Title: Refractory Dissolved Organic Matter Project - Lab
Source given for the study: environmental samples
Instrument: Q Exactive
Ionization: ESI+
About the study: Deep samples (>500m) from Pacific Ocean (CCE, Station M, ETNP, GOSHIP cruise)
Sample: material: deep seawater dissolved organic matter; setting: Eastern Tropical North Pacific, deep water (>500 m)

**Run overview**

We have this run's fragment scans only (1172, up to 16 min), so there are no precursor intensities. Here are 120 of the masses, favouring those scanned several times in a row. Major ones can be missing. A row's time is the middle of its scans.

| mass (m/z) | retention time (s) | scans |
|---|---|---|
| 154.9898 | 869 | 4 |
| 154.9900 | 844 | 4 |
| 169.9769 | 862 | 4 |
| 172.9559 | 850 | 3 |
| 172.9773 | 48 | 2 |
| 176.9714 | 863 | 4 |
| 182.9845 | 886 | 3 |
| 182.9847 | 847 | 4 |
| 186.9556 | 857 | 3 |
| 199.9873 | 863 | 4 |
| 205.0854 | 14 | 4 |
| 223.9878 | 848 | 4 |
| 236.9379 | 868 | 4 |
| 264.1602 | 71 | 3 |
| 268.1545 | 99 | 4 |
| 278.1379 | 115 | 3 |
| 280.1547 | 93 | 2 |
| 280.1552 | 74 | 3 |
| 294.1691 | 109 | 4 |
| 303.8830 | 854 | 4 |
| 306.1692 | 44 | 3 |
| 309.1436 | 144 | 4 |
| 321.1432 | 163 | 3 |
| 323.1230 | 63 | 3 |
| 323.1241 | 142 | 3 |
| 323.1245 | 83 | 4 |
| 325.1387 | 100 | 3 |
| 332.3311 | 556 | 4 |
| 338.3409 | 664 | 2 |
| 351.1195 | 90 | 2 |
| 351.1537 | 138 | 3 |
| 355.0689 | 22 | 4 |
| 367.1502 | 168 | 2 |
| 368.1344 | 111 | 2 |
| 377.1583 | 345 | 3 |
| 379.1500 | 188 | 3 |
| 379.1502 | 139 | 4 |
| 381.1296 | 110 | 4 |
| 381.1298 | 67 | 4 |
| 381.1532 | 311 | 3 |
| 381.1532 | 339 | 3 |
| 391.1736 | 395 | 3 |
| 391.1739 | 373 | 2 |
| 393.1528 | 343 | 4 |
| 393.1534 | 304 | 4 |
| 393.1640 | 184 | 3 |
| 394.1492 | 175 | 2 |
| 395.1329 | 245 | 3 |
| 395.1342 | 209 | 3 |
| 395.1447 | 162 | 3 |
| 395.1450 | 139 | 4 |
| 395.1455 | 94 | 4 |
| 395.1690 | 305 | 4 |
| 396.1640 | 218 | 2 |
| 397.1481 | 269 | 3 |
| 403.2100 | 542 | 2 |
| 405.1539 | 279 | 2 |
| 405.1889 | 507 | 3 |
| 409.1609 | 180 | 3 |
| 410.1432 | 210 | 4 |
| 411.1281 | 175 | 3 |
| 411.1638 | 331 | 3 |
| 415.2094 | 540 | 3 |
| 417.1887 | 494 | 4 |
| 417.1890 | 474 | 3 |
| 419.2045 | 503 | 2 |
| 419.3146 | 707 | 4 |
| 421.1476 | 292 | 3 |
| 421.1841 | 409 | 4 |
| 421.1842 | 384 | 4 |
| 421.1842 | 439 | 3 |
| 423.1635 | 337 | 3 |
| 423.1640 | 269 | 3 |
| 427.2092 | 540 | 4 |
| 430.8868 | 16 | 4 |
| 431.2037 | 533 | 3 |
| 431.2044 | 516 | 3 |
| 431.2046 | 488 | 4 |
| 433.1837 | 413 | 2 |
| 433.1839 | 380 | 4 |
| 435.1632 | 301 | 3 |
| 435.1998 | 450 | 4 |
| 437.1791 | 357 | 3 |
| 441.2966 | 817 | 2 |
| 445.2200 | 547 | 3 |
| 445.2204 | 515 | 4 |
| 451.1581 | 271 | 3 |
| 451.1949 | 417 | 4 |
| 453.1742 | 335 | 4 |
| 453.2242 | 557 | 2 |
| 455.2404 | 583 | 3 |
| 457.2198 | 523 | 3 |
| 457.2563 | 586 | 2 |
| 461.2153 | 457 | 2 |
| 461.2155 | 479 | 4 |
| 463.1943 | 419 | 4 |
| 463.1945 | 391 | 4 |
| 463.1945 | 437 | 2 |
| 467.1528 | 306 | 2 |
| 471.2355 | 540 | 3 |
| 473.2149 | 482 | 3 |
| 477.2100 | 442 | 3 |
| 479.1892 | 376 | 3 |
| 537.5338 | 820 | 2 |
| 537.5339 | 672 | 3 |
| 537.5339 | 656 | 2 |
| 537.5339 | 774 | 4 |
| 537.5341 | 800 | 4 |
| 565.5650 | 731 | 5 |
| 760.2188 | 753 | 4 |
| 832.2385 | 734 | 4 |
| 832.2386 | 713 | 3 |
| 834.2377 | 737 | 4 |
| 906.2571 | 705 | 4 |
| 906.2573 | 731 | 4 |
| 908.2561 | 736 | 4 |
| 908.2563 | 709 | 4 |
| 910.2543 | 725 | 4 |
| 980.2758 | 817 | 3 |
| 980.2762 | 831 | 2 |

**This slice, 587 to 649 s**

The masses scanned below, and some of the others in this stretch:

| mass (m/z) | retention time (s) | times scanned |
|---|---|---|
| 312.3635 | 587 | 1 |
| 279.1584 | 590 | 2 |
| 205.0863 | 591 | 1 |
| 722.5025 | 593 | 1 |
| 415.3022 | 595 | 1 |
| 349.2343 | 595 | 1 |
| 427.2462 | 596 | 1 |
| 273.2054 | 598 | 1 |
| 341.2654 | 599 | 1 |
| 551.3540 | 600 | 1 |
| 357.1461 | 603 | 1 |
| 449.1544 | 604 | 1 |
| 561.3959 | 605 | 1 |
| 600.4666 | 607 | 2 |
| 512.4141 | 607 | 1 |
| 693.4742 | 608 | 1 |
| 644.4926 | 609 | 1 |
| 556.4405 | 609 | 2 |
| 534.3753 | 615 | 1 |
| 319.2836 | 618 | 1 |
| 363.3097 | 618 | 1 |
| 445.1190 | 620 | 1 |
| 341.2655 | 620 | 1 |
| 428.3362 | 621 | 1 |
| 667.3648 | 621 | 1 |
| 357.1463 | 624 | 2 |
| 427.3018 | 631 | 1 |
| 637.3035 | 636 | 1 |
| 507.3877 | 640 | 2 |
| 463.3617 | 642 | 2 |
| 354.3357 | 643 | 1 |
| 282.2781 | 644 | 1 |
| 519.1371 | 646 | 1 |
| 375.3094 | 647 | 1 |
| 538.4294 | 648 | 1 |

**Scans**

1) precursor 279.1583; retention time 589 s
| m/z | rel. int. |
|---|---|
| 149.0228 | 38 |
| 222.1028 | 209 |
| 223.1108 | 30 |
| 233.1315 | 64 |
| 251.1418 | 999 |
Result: The ion is C16H23O4+. A better scan would help confirm this.

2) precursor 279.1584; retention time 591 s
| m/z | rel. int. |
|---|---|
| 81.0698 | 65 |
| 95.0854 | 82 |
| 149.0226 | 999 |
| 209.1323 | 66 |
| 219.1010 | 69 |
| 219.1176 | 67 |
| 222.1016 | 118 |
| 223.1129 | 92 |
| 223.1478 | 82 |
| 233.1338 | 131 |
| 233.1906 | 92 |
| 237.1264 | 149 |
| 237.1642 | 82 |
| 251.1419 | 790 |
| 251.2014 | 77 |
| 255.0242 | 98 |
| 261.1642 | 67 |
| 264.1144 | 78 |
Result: Likely formula C16H22O4 ([M+H]+, ion C16H23O4+).

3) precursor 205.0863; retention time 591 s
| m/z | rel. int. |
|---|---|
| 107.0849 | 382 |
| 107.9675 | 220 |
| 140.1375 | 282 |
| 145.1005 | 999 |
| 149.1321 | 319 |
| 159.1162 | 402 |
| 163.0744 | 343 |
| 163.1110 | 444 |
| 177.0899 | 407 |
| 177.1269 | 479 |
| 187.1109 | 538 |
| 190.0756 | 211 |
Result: The ion is C12H13O3+. A better scan would help confirm this.

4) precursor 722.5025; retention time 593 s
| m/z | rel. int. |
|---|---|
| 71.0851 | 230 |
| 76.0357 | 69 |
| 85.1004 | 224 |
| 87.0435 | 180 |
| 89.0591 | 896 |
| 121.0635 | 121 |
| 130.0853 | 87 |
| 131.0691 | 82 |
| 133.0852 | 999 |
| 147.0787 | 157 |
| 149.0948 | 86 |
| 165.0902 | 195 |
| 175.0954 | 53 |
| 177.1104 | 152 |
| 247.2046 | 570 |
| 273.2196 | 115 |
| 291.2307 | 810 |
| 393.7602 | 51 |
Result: Tentatively CCCCCCCCCc1ccc(OCCOCCOCCOCCOCCOCCOCCOCCOCCOCCOCCO)cc1 or a related isomer (C37H68O12, [M+NH4]+). Class: Phenol ethers.
Ranked candidates for C37H68O12 [M+NH4]+:
- 37% CCCCCCCCCc1ccc(OCCOCCOCCOCCOCCOCCOCCOCCOCCOCCOCCO)cc1
- 11% CCCCCCC(C)(C)c1ccc(OCCOCCOCCOCCOCCOCCOCCOCCOCCOCCOCCO)cc1
- 6% CCC(C)CCC(CC)c1ccc(OCCOCCOCCOCCOCCOCCOCCOCCOCCOCCOCCO)cc1
- 46% not listed
Fragment ions:
- 71.0851 C5H11+
- 85.1004 C6H13+
- 87.0435 C4H7O2+
- 89.0591 C4H9O2+
- 121.0635 C8H9O+
- 131.0691 C6H11O3+
- 133.0852 C6H13O3+
- 149.0948 C10H13O+
- 165.0902 C10H13O2+
- 175.0954 C8H15O4+
- 247.2046 C17H27O+
- 273.2196 C19H29O+
- 291.2307 C19H31O2+

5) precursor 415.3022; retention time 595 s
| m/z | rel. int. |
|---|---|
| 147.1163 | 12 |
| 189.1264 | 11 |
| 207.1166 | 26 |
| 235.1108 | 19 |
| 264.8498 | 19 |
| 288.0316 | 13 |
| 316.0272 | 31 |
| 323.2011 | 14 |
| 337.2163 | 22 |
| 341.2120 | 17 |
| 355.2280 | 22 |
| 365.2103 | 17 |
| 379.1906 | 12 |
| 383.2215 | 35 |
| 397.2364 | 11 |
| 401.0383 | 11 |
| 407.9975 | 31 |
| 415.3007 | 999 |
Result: The ion is C21H44NaO6+. Another ion of the same compound would help confirm this.

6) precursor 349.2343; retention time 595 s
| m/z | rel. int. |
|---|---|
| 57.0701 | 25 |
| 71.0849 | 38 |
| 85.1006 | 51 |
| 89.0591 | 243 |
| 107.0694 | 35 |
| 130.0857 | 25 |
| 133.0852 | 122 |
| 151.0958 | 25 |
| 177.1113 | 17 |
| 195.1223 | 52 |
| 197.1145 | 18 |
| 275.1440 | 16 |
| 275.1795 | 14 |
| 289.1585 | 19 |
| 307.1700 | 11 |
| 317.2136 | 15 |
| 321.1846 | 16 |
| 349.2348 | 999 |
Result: Likely formula C19H34O4 ([M+Na]+, ion C19H34NaO4+).
Fragment ions:
- 57.0701 C4H9+
- 71.0849 C5H11+
- 85.1006 C6H13+
- 107.0694 C4H11O3+
- 151.0958 C6H15O4+
- 197.1145 C9H18NaO3+
- 349.2348 C19H34NaO4+ (precursor)

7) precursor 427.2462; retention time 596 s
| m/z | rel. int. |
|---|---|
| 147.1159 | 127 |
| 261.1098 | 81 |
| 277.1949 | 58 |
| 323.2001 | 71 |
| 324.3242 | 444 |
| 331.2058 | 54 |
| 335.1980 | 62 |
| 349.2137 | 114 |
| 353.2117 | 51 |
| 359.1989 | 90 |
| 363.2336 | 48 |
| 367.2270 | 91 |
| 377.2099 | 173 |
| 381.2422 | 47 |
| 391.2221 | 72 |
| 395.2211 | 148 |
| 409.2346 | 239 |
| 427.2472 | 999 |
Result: Ion formula probably C26H35O5+.
Fragment ions:
- 147.1159 C11H15+
- 277.1949 C21H25+
- 323.2001 C22H27O2+
- 335.1980 C23H27O2+ (C3H8O3 lost)
- 349.2137 C24H29O2+ (C2H6O3 lost)
- 359.1989 C25H27O2+
- 377.2099 C25H29O3+
- 381.2422 C25H33O3+ (CH2O2 lost)
- 395.2211 C25H31O4+ (CH4O lost)
- 409.2346 C26H33O4+ (H2O lost)
- 427.2472 C26H35O5+ (precursor)

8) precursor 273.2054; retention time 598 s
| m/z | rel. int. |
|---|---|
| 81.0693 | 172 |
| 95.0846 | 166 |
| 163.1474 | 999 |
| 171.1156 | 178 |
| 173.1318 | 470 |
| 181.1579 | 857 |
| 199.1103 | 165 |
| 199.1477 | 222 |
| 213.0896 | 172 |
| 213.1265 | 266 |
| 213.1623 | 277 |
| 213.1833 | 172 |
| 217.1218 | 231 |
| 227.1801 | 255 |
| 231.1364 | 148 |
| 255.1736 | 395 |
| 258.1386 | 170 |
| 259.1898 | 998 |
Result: Likely formula C15H28O4 ([M+H]+, ion C15H29O4+). Class: Fatty Acyls.
Fragment ions:
- 81.0693 C6H9+
- 95.0846 C7H11+
- 163.1474 C12H19+
- 171.1156 C13H15+
- 173.1318 C13H17+
- 181.1579 C12H21O+ (C3H8O3 lost)
- 213.1833 C13H25O2+ (C2H4O2 lost)
- 259.1898 C14H27O4+ (CH2 lost)

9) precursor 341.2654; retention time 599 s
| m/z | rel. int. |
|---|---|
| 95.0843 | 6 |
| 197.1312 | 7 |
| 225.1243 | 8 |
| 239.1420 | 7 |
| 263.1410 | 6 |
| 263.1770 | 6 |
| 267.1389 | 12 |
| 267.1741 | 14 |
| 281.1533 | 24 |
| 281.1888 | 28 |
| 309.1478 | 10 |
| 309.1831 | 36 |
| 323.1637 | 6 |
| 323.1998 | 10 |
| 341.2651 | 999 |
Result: The ion is C18H38NaO4+. Another ion of the same compound would help confirm this.

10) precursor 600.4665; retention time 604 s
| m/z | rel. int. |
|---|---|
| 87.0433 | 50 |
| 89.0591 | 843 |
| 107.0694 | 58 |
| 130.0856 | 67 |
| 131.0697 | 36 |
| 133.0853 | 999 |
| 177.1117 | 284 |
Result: Tentatively Polidocanol, CCCCCCCCCCCCOCCOCCOCCOCCOCCOCCOCCOCCOCCO or a related isomer (C30H62O10, [M+NH4]+). Class: Organooxygen compounds.
Fragment ions:
- 87.0433 C4H7O2+
- 89.0591 C4H9O2+
- 107.0694 C4H11O3+
- 133.0853 C6H13O3+
- 177.1117 C8H17O4+

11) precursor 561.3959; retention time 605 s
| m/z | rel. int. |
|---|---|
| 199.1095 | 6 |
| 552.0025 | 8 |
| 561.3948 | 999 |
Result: The ion is C28H58NaO9+. Another ion of the same compound would help confirm this.

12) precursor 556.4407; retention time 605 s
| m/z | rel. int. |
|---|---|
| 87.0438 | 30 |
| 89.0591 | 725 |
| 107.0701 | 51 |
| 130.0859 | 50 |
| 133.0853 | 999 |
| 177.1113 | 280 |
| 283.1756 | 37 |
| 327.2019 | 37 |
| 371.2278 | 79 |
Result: [M+NH4]+ of C28H58O9; probably Octaethylene glycol monododecyl ether, CCCCCCCCCCCCOCCOCCOCCOCCOCCOCCOCCOCCO or a near isomer. Class: Organooxygen compounds.
Fragment ions:
- 89.0591 C4H9O2+
- 107.0701 C4H11O3+
- 133.0853 C6H13O3+
- 177.1113 C8H17O4+

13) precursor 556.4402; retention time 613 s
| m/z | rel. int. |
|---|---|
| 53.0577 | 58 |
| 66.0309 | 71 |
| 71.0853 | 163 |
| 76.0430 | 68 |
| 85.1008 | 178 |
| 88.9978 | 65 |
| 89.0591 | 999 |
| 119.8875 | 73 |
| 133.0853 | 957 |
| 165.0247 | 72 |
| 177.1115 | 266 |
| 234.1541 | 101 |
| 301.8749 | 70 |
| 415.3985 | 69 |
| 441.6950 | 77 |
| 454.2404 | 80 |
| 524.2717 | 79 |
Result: [M+NH4]+ of C28H58O9; probably Octaethylene glycol monododecyl ether, CCCCCCCCCCCCOCCOCCOCCOCCOCCOCCOCCOCCO or a near isomer.
Fragment ions:
- 71.0853 C5H11+
- 85.1008 C6H13+
- 89.0591 C4H9O2+
- 133.0853 C6H13O3+
- 177.1115 C8H17O4+

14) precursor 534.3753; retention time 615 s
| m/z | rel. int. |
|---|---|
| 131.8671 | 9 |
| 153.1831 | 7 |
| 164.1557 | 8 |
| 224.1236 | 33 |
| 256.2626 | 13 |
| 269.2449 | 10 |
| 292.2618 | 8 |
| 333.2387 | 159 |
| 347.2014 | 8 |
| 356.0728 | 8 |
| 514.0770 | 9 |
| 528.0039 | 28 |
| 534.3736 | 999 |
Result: Likely formula C29H53NO6 ([M+Na]+, ion C29H53NNaO6+). Another ion of the same compound would help confirm this.
Fragment ions:
- 256.2626 C16H34NO+
- 292.2618 C19H34NO+
- 333.2387 C19H34NaO3+
- 534.3736 C29H53NNaO6+ (precursor)

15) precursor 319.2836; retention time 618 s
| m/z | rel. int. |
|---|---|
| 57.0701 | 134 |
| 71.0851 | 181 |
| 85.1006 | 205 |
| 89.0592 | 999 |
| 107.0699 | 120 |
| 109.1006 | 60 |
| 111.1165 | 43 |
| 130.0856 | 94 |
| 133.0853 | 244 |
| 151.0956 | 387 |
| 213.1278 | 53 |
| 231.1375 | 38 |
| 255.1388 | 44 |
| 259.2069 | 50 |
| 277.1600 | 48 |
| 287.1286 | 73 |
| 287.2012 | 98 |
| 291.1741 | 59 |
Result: [M+H]+ of C18H38O4. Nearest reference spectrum Triethylene Glycol Monododecyl Ether, CCCCCCCCCCCCOCCOCCOCCO; the fit is partial, so an isomer is as likely. Branching and double-bond position are not determined by this spectrum.
Fragment ions:
- 57.0701 C4H9+
- 71.0851 C5H11+
- 85.1006 C6H13+
- 107.0699 C4H11O3+
- 151.0956 C6H15O4+

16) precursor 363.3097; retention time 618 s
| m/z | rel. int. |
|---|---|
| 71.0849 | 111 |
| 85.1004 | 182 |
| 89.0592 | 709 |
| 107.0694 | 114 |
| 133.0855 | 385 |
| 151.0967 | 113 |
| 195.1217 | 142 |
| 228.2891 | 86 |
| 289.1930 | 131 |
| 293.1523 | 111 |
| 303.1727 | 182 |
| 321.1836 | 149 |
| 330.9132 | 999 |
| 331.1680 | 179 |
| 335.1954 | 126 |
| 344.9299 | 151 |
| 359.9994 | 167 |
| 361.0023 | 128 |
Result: The ion is C20H43O5+.

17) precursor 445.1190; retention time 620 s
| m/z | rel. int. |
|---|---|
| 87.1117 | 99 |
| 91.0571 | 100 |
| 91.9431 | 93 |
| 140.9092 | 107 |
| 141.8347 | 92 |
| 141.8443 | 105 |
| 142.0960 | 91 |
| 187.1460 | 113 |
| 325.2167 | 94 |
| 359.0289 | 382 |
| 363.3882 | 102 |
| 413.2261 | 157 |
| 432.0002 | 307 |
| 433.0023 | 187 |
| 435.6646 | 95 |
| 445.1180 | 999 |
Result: Ion formula probably C20H26KN2O5S+. A better scan would help confirm this.

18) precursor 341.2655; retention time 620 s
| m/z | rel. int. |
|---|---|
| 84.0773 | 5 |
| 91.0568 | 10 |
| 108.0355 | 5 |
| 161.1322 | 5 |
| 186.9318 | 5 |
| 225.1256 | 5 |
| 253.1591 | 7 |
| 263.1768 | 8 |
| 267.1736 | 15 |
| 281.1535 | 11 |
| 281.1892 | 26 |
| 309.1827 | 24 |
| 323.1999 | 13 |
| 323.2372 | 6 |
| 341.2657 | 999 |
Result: Comes out with scan 15, and together they fit one molecule, C18H38O4, as [M+H]+ there and [M+Na]+ here. So this ion is probably C18H38NaO4+.

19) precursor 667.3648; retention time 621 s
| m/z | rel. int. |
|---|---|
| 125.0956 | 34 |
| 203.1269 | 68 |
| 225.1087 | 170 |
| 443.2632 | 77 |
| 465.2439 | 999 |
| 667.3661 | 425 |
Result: Likely formula C33H56O12 ([M+Na]+, ion C33H56NaO12+).
Ranked candidates for C33H56O12 [M+Na]+:
- 20% COC(=O)CCCCCCCC(=O)OCC(COC(=O)CCCCCCCC(=O)OC)OC(=O)CCCCCCCC(=O)OC (in silico)
- 80% not listed
Fragment ions:
- 203.1269 C10H19O4+
- 225.1087 C10H18NaO4+
- 443.2632 C23H39O8+
- 465.2439 C23H38NaO8+
- 667.3661 C33H56NaO12+ (precursor)

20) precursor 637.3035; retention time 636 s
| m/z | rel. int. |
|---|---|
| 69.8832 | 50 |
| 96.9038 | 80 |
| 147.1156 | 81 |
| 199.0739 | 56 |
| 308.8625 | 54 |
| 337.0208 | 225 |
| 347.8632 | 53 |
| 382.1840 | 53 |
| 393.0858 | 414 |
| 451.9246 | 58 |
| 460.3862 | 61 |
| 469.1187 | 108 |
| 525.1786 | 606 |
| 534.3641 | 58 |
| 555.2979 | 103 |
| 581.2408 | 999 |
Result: Tentatively CC(C)(C)c1ccc(OP2(=O)OCC3(CO2)COP(=O)(Oc2ccc(C(C)(C)C)cc2C(C)(C)C)OC3)c(C(C)(C)C)c1 (C33H50O8P2, [M+H]+). A better scan would help confirm this.
Ranked candidates for C33H50O8P2 [M+H]+:
- 60% CC(C)(C)c1ccc(OP2(=O)OCC3(CO2)COP(=O)(Oc2ccc(C(C)(C)C)cc2C(C)(C)C)OC3)c(C(C)(C)C)c1
- 40% not listed
Fragment ions:
- 147.1156 C11H15+
- 199.0739 C13H11O2+
- 337.0208 C11H15O8P2+
- 393.0858 C15H23O8P2+
- 525.1786 C25H35O8P2+
- 555.2979 C29H49O6P2+ (C4H2O2 lost)
- 581.2408 C29H43O8P2+ (C4H8 lost)

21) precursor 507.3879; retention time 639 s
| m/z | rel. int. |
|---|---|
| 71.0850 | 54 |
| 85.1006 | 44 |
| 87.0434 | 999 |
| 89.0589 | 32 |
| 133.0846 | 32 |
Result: Tentatively CCCCCCCCCCCCCOCCOCCOCCOCCOCCOCCOC(C)=O or a related isomer (C27H54O8, [M+H]+). Class: Carboxylic acids and derivatives.
Fragment ions:
- 71.0850 C5H11+
- 85.1006 C6H13+
- 87.0434 C4H7O2+

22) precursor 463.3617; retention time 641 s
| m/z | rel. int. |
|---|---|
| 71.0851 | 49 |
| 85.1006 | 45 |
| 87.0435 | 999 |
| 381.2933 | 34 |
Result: Likely formula C25H50O7 ([M+H]+, ion C25H51O7+).
Ranked candidates for C25H50O7 [M+H]+:
- 45% CCCCCCCCCCCCCOCCOCCOCCOCCOCCOC(C)=O
- 55% not listed
Fragment ions:
- 71.0851 C5H11+
- 85.1006 C6H13+
- 87.0435 C4H7O2+

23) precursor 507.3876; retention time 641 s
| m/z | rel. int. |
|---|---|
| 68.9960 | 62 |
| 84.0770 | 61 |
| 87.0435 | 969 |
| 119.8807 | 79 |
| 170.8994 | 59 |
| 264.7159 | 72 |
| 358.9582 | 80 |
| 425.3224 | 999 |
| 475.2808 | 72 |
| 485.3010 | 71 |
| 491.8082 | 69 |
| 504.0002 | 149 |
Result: The ion is C27H55O8+. A better scan would help confirm this.

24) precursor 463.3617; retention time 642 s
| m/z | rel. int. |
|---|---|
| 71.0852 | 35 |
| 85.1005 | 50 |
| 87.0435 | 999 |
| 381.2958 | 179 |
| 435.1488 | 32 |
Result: Likely formula C25H50O7 ([M+H]+, ion C25H51O7+).
Ranked candidates for C25H50O7 [M+H]+:
- 45% CCCCCCCCCCCCCOCCOCCOCCOCCOCCOC(C)=O
- 55% not listed
Fragment ions:
- 85.1005 C6H13+
- 87.0435 C4H7O2+

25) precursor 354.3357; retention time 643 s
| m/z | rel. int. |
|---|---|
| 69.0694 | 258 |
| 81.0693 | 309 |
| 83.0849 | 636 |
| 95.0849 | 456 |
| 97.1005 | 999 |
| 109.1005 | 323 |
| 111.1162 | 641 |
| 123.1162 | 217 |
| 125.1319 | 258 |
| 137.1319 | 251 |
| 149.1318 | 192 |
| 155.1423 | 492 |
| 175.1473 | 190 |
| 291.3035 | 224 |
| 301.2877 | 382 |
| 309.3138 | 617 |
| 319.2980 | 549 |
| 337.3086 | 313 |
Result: The ion is C22H44NO2+.
Fragment ions:
- 69.0694 C5H9+
- 81.0693 C6H9+
- 83.0849 C6H11+
- 95.0849 C7H11+
- 97.1005 C7H13+
- 109.1005 C8H13+
- 111.1162 C8H15+
- 123.1162 C9H15+
- 125.1319 C9H17+
- 137.1319 C10H17+
- 149.1318 C11H17+
- 155.1423 C10H19O+
- 175.1473 C13H19+
- 291.3035 C21H39+ (CH5NO2 lost)
- 301.2877 C22H37+ (2 H2O + NH3 lost)
- 309.3138 C21H41O+ (CH3NO lost)
- 319.2980 C22H39O+ (H2O + NH3 lost)
- 337.3086 C22H41O2+ (NH3 lost)

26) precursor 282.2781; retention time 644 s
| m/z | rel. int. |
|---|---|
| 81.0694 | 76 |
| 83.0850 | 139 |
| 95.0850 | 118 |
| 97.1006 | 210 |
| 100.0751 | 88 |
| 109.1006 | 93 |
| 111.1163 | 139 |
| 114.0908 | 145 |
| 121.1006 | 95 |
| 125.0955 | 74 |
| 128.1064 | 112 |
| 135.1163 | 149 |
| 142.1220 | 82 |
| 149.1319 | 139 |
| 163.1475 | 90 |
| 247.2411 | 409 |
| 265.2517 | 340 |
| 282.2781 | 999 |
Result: The ion is C18H36NO+. Class: Fatty Acyls. May be an in-source fragment.
Fragment ions:
- 81.0694 C6H9+
- 83.0850 C6H11+
- 95.0850 C7H11+
- 97.1006 C7H13+
- 100.0751 C5H10NO+
- 109.1006 C8H13+
- 111.1163 C8H15+
- 114.0908 C6H12NO+
- 121.1006 C9H13+
- 125.0955 C8H13O+
- 128.1064 C7H14NO+
- 135.1163 C10H15+
- 142.1220 C8H16NO+
- 149.1319 C11H17+
- 247.2411 C18H31+ (H2O + NH3 lost)
- 265.2517 C18H33O+ (NH3 lost)
- 282.2781 C18H36NO+ (precursor)

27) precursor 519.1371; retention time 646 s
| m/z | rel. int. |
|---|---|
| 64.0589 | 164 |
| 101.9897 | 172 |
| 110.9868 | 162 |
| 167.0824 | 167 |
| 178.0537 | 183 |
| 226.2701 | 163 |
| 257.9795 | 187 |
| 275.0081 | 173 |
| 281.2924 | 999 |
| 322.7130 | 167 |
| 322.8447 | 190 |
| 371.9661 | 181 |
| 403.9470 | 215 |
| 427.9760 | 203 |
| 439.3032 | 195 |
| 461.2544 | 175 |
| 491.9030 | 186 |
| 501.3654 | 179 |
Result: Likely siloxane background ion. A better scan would help confirm this.

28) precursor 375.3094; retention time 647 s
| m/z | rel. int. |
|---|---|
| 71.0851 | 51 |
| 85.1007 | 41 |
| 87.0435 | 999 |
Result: Likely formula C21H42O5 ([M+H]+, ion C21H43O5+).
Ranked candidates for C21H42O5 [M+H]+:
- 28% 2-[2-(2-tridecoxyethoxy)ethoxy]ethyl acetate, CCCCCCCCCCCCCOCCOCCOCCOC(C)=O
- 3% nonyl 4-[2-(2-butoxyethoxy)ethoxy]butanoate, CCCCCCCCCOC(=O)CCCOCCOCCOCCCC
- 69% not listed
Fragment ions:
- 71.0851 C5H11+
- 85.1007 C6H13+
- 87.0435 C4H7O2+

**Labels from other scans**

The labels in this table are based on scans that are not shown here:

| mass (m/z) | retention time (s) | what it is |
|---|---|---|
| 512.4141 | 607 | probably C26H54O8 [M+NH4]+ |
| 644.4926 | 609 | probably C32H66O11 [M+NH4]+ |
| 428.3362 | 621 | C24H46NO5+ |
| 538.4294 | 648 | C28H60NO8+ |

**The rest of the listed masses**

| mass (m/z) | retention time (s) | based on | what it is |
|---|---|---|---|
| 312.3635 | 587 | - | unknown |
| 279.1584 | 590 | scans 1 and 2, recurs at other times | probably C16H22O4 [M+H]+ (perhaps background, or a peak's tail) |
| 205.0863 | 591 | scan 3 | probably C12H13O3+ |
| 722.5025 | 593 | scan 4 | tentatively CCCCCCCCCc1ccc(OCCOCCOCCOCCOCCOCCOCCOCCOCCOCCOCCO)cc1 or an isomer, C37H68O12 [M+NH4]+, usually a lab contaminant |
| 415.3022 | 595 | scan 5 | probably C21H44NaO6+ |
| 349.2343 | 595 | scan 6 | probably C19H34O4 [M+Na]+ |
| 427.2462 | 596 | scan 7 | tentatively C26H35O5+ |
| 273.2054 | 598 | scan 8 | probably C15H28O4 [M+H]+ |
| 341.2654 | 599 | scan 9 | probably C18H38NaO4+ |
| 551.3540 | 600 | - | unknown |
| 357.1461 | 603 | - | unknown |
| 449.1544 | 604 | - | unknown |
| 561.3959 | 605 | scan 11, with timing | probably [M+Na]+ of the molecule that gives 556.4405 (likely Octaethylene glycol monododecyl ether or an isomer), usually a lab contaminant |
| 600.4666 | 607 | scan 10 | tentatively Polidocanol or an isomer, C30H62O10 [M+NH4]+, usually a lab contaminant |
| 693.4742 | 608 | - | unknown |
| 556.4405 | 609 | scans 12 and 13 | likely Octaethylene glycol monododecyl ether or an isomer, C28H58O9 [M+NH4]+, usually a lab contaminant |
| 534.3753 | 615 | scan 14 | probably C29H53NO6 [M+Na]+ |
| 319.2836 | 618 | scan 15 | tentatively Triethylene Glycol Monododecyl Ether or an isomer, C18H38O4 [M+H]+, usually a lab contaminant |
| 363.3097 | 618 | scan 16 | probably C20H43O5+ |
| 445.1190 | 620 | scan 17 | tentatively C20H26KN2O5S+ |
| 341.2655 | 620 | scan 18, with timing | probably [M+Na]+ of the molecule that gives 319.2836 (tentatively Triethylene Glycol Monododecyl Ether or an isomer), usually a lab contaminant |
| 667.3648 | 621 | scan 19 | probably C33H56O12 [M+Na]+ |
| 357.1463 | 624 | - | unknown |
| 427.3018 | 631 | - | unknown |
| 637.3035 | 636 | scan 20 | tentatively CC(C)(C)c1ccc(OP2(=O)OCC3(CO2)COP(=O)(Oc2ccc(C(C)(C)C)cc2C(C)(C)C)OC3)c(C(C)(C)C)c1, C33H50O8P2 [M+H]+, usually a lab contaminant |
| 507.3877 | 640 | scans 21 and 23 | tentatively CCCCCCCCCCCCCOCCOCCOCCOCCOCCOCCOC(C)=O or an isomer, C27H54O8 [M+H]+, usually a lab contaminant |
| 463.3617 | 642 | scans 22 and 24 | probably C25H50O7 [M+H]+ |
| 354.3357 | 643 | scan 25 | C22H44NO2+ |
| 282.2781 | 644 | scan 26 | C18H36NO+ |
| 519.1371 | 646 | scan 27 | probably a siloxane background ion |
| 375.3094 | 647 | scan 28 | probably C21H42O5 [M+H]+ |

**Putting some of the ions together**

- At 609 s, 2 masses probably come from one molecule, likely Octaethylene glycol monododecyl ether or an isomer (C28H58O9), usually a lab contaminant: 556.4405 [M+NH4]+ and 561.3959 [M+Na]+.
- At 618 s, 2 masses probably come from one molecule, tentatively Triethylene Glycol Monododecyl Ether or an isomer (C18H38O4), usually a lab contaminant: 319.2836 [M+H]+ and 341.2655 [M+Na]+.